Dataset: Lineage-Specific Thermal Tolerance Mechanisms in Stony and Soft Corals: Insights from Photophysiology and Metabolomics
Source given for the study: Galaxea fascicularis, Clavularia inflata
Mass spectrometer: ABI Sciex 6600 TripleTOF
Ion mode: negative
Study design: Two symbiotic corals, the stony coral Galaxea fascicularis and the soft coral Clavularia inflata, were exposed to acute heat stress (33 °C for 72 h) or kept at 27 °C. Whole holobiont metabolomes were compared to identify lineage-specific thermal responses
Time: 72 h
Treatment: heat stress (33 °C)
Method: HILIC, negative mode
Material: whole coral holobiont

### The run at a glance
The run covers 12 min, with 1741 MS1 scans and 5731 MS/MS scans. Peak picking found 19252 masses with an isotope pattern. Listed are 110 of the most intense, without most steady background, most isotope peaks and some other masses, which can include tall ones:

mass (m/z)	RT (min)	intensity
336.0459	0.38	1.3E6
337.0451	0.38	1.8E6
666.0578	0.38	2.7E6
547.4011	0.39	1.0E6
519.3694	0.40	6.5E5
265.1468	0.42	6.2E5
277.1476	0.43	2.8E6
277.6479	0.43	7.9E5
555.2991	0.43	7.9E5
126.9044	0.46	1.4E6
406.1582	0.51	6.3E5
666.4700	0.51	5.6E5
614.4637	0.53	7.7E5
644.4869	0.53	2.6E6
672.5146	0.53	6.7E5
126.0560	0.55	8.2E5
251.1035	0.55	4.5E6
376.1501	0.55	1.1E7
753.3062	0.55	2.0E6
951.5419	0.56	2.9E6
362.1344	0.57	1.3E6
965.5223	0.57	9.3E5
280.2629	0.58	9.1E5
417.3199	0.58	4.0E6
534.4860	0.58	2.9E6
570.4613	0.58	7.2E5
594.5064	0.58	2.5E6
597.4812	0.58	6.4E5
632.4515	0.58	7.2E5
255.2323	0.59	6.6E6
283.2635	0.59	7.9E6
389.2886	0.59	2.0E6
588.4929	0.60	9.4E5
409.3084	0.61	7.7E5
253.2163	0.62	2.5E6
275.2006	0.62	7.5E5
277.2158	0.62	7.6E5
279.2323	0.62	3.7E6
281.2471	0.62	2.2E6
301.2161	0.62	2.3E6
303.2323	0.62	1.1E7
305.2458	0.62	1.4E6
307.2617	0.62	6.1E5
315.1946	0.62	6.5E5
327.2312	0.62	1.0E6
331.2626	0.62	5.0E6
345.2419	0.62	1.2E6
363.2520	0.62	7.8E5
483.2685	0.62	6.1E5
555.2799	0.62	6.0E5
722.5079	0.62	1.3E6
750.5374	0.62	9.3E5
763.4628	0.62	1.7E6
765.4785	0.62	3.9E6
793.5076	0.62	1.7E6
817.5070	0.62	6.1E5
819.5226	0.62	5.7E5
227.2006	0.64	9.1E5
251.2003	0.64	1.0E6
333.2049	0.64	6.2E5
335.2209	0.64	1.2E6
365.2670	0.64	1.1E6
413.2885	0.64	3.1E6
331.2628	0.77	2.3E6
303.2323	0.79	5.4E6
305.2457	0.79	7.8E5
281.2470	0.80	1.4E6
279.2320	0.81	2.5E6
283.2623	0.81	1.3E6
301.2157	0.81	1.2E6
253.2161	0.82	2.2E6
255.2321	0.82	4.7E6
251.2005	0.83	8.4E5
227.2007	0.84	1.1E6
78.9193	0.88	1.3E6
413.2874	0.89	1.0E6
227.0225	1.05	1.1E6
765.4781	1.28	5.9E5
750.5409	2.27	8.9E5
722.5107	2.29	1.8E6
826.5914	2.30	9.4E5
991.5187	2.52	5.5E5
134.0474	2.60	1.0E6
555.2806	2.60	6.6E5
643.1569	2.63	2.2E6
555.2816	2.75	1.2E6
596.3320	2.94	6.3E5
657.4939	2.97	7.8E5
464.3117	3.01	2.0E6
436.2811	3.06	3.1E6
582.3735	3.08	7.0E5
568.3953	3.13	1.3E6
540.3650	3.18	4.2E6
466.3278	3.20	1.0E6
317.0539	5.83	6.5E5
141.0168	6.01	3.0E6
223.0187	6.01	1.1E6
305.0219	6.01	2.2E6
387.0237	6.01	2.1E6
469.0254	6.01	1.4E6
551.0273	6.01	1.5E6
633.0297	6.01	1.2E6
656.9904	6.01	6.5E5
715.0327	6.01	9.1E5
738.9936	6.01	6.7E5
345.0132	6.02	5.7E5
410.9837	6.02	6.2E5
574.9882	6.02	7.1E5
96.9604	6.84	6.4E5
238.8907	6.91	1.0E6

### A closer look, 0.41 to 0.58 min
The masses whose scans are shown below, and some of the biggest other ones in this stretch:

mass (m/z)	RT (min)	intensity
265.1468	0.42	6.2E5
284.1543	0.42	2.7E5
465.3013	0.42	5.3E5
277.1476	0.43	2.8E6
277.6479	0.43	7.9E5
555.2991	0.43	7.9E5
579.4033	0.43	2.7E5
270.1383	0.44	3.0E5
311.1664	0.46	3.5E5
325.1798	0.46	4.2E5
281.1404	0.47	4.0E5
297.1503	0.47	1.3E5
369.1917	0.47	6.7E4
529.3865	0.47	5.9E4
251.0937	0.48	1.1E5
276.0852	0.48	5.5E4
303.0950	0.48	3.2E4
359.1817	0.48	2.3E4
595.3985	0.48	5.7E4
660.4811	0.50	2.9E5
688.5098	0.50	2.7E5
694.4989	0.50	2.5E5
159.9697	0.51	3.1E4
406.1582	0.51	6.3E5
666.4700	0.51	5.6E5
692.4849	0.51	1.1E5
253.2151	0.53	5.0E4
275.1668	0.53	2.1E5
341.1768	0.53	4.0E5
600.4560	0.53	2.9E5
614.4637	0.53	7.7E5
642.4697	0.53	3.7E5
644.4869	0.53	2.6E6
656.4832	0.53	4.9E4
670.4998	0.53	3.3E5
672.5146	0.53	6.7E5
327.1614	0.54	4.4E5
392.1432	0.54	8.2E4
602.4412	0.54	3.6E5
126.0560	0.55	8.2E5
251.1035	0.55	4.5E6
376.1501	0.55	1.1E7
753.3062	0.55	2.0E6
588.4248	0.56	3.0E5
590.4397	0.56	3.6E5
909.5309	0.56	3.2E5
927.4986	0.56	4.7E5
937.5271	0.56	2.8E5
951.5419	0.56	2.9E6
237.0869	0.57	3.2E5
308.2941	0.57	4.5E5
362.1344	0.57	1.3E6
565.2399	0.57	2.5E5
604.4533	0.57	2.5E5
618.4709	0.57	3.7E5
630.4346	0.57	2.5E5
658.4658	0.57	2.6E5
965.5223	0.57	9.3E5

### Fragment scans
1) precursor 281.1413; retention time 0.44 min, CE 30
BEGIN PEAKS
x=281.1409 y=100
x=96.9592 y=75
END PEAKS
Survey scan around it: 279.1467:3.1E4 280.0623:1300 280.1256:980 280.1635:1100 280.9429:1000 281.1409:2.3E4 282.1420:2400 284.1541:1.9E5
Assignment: C12H25O5S-; most likely C12H26O5S as [M-H]-. No structure assigned.
Candidates for C12H26O5S [M-H]-, with the chance of each:
- 12-hydroxydodecyl hydrogen sulfate, O=S(=O)(O)OCCCCCCCCCCCCO 0.12
- 2-hydroxydodecyl hydrogen sulfate, CCCCCCCCCCC(O)COS(=O)(=O)O 0.06
- none of these 0.82

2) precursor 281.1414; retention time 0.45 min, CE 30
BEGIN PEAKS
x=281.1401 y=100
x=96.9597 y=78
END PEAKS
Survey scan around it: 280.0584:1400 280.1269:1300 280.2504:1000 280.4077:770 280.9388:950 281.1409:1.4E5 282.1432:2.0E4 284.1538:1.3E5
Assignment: C12H25O5S-; most likely C12H26O5S as [M-H]-. No structure assigned.
Candidates for C12H26O5S [M-H]-, with the chance of each:
- 12-hydroxydodecyl hydrogen sulfate, O=S(=O)(O)OCCCCCCCCCCCCO 0.12
- 2-hydroxydodecyl hydrogen sulfate, CCCCCCCCCCC(O)COS(=O)(=O)O 0.06
- none of these 0.82

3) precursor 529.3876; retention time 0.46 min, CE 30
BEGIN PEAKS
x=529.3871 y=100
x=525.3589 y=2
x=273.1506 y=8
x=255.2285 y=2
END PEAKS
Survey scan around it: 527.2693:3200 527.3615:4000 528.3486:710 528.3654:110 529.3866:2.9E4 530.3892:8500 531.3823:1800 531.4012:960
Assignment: Composition C33H53O5-; not identified further.
Candidates for C33H54O5 [M-H]-, with the chance of each:
- CCCCCCCCCCCCCCCC(=O)OCC1C2=C(CCC1(C)CC(=O)C=C(C)C)C(O)=COC2 0.28
- none of these 0.72

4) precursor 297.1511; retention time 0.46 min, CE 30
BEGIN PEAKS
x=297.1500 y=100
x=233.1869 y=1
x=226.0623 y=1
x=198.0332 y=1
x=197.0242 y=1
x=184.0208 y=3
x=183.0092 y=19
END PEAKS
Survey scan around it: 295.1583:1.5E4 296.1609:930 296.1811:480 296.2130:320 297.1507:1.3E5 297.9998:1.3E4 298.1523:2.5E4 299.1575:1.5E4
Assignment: Composition C16H25O3S-; not identified further. This scan alone may not settle the call.

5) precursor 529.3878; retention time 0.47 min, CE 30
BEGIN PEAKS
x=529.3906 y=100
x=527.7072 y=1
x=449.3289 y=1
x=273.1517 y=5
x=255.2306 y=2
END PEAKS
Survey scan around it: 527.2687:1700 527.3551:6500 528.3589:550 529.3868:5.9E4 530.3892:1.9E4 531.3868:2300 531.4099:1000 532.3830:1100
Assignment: Best ion formula, uncertain: C30H57O5S-.

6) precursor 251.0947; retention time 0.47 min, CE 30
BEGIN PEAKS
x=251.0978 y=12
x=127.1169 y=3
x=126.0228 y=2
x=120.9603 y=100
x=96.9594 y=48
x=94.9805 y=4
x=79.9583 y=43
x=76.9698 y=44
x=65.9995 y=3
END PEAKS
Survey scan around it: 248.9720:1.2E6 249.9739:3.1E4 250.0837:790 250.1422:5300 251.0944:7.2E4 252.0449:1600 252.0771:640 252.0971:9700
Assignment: C10H19O5S-; most likely C10H20O5S as [M-H]-. No structure assigned.
Candidates for C10H20O5S [M-H]-, with the chance of each:
- 2-octoxy-2-oxoethanesulfonic acid, CCCCCCCCOC(=O)CS(=O)(=O)O 0.47
- 2-(6-methylheptoxy)-2-oxoethanesulfonic acid, CC(C)CCCCCOC(=O)CS(=O)(=O)O 0.06
- CCCCC(CC)COC(=O)CS(=O)(=O)O (in silico) 0.05
- none of these 0.42

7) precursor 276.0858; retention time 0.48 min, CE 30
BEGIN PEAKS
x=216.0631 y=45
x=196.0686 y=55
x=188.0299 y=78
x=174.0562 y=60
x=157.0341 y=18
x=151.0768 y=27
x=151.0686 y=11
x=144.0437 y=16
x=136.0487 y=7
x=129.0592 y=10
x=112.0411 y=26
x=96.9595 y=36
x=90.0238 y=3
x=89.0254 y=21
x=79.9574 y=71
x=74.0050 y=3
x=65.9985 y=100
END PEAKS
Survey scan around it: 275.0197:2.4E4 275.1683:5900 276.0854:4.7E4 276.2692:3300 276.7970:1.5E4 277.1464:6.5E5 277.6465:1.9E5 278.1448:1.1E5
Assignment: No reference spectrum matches. No formula scored well. Losses from the precursor: C5H8O4 to 144.0437. Fragments with one fitting formula: 112.0411 C5H6NO2-.

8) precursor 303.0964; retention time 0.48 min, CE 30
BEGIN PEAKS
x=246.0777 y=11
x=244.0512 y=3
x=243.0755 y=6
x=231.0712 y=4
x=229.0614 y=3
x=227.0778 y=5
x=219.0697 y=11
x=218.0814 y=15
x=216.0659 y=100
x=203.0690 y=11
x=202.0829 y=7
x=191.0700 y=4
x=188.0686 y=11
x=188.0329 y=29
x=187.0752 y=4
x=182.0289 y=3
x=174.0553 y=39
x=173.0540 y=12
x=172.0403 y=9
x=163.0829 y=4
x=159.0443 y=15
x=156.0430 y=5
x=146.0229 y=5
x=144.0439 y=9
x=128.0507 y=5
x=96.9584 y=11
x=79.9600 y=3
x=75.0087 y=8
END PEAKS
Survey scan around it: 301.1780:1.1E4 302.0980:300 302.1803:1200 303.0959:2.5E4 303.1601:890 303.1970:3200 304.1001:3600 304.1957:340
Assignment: C15H15N2O5-; most likely C15H16N2O5 as [M-H]-. No structure assigned.

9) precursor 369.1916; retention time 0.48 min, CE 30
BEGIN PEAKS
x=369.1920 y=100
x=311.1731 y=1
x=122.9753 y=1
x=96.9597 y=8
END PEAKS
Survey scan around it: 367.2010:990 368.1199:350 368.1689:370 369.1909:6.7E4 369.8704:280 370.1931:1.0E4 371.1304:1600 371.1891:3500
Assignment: Best ion formula, uncertain: C16H33O7S-.
Candidates for C16H34O7S [M-H]-, with the chance of each:
- 2-[2-(2-decoxyethoxy)ethoxy]ethyl hydrogen sulfate, CCCCCCCCCCOCCOCCOCCOS(=O)(=O)O 0.28
- none of these 0.72

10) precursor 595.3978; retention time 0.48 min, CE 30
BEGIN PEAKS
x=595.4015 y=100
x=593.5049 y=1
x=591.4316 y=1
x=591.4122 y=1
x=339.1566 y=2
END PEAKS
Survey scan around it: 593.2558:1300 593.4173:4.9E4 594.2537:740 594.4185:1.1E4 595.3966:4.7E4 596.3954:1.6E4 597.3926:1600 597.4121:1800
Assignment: Best ion formula, uncertain: C37H55O6-.

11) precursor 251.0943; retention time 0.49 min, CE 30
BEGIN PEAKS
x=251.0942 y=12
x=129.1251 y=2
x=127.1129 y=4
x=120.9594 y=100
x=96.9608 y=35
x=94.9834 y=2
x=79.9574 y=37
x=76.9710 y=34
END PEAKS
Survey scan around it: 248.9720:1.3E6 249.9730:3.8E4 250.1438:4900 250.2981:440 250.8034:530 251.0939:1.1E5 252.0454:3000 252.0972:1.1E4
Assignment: C10H19O5S-; most likely C10H20O5S as [M-H]-. No structure assigned.
Candidates for C10H20O5S [M-H]-, with the chance of each:
- 2-octoxy-2-oxoethanesulfonic acid, CCCCCCCCOC(=O)CS(=O)(=O)O 0.47
- 2-(6-methylheptoxy)-2-oxoethanesulfonic acid, CC(C)CCCCCOC(=O)CS(=O)(=O)O 0.06
- CCCCC(CC)COC(=O)CS(=O)(=O)O (in silico) 0.05
- none of these 0.42

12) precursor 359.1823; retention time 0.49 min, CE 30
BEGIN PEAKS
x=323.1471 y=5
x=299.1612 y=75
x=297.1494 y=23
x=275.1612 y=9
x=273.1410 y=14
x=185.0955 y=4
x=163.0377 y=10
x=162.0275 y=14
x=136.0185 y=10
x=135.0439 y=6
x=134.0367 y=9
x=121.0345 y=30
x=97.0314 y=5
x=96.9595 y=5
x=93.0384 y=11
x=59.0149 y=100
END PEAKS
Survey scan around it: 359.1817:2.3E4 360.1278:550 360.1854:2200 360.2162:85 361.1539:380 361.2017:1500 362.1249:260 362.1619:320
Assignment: Best ion formula, uncertain: C21H27O5-. Some main peaks are unassigned, so the spectrum may be mixed.

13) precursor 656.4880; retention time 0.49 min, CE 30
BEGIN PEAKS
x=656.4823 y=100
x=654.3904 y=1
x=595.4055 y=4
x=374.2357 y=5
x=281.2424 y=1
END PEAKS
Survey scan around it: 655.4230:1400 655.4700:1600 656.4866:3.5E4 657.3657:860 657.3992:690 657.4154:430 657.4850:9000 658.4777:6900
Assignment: Best ion formula, uncertain: C38H67NNaO6-. This ion alone may not settle the call.

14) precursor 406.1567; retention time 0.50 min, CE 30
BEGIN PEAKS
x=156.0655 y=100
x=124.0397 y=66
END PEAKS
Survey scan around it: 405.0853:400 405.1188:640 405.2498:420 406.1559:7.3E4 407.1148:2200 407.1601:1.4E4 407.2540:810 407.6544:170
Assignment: Best ion formula, uncertain: C19H24N3O7-.

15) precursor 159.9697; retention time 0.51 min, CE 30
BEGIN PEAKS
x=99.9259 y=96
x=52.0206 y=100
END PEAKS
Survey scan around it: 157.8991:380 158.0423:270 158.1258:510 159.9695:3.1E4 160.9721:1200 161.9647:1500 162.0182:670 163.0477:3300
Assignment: Best ion formula, uncertain: C4H2NO4S-.

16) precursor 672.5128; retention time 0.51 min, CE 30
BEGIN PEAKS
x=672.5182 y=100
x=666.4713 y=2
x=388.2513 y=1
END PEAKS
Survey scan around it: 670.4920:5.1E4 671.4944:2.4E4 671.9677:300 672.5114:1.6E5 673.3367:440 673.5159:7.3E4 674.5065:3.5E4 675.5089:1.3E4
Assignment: Best ion formula, uncertain: C41H68NO6-. What was isolated is the M+2 isotope of that ion.

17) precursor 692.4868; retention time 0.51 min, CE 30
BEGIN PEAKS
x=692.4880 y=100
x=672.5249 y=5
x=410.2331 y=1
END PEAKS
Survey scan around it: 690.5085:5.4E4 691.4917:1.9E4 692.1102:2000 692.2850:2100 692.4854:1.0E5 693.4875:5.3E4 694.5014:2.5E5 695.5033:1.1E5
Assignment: Best ion formula, uncertain: C41H67NNaO6-. This ion alone may not settle the call.

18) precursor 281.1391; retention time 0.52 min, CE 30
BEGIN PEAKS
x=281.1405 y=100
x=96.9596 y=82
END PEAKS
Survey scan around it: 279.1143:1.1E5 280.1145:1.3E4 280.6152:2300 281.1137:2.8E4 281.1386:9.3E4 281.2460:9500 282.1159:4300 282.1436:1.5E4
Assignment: C12H25O5S-; most likely C12H26O5S as [M-H]-. No structure assigned.
Candidates for C12H26O5S [M-H]-, with the chance of each:
- 12-hydroxydodecyl hydrogen sulfate, O=S(=O)(O)OCCCCCCCCCCCCO 0.12
- 2-hydroxydodecyl hydrogen sulfate, CCCCCCCCCCC(O)COS(=O)(=O)O 0.06
- none of these 0.82

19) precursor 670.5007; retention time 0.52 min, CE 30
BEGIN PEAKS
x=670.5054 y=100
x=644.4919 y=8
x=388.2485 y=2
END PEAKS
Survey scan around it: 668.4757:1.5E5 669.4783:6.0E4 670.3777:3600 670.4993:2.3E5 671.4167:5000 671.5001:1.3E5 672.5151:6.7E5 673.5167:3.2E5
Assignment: Best ion formula, uncertain: C41H68NO6-. This scan alone may not settle the call.

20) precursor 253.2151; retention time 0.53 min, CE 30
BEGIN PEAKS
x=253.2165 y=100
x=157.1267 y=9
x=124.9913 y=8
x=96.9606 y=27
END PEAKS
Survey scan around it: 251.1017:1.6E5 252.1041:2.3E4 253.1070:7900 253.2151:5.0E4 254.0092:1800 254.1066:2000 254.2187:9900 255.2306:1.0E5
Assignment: Composition C16H29O2-; not identified further. This scan alone may not settle the call.

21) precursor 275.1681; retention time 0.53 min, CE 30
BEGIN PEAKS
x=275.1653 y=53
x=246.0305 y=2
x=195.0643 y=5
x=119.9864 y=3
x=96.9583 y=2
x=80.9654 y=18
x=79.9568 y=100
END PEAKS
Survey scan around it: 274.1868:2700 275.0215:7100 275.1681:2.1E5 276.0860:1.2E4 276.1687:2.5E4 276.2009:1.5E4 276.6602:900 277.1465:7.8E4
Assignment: C14H27O3S-; most likely C14H28O3S as [M-H]-. No structure assigned.
Candidates for C14H28O3S [M-H]-, with the chance of each:
- tetradec-1-ene-1-sulfonic acid, CCCCCCCCCCCCC=CS(=O)(=O)O 0.44
- none of these 0.56

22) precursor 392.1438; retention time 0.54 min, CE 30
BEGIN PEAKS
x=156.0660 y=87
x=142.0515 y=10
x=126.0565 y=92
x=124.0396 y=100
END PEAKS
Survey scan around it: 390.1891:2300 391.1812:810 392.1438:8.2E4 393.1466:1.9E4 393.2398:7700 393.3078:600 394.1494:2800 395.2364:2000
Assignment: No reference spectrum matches. Formula candidates: C18H22N3O7-, score 0.78. Top candidate: [M-H]- of C18H23N3O7.

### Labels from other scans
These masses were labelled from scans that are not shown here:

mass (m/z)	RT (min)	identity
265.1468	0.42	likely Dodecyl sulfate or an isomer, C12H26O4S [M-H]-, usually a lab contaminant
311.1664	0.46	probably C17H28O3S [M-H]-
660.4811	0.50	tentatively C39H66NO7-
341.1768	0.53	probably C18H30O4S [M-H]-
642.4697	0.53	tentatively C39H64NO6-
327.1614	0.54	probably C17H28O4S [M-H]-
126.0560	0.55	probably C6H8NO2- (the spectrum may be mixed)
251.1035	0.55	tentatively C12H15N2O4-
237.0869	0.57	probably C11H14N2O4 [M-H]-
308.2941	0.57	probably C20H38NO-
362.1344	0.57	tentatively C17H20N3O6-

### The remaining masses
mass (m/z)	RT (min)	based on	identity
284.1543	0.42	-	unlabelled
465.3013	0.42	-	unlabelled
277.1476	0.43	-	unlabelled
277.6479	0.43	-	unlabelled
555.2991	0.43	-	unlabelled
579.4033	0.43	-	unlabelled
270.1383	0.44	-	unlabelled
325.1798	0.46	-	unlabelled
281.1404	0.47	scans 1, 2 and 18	probably C12H26O5S [M-H]-
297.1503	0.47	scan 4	probably C16H25O3S-
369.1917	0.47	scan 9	tentatively C16H33O7S-
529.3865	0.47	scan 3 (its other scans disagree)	C33H53O5-
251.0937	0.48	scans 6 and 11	probably C10H20O5S [M-H]-
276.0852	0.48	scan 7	unlabelled
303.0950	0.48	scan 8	probably C15H16N2O5 [M-H]-
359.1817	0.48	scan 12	tentatively C21H27O5- (the spectrum may be mixed)
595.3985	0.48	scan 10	tentatively C37H55O6-
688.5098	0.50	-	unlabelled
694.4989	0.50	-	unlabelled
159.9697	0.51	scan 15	tentatively C4H2NO4S-
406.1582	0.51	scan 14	tentatively C19H24N3O7-
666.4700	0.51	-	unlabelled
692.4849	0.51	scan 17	tentatively C41H67NNaO6-
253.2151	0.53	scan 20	probably C16H29O2-
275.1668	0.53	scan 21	probably C14H28O3S [M-H]-
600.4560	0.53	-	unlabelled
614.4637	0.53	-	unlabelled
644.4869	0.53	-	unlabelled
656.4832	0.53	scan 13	tentatively C38H67NNaO6-
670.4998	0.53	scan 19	tentatively C41H68NO6-
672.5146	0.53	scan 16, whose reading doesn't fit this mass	unlabelled
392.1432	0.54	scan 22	unlabelled
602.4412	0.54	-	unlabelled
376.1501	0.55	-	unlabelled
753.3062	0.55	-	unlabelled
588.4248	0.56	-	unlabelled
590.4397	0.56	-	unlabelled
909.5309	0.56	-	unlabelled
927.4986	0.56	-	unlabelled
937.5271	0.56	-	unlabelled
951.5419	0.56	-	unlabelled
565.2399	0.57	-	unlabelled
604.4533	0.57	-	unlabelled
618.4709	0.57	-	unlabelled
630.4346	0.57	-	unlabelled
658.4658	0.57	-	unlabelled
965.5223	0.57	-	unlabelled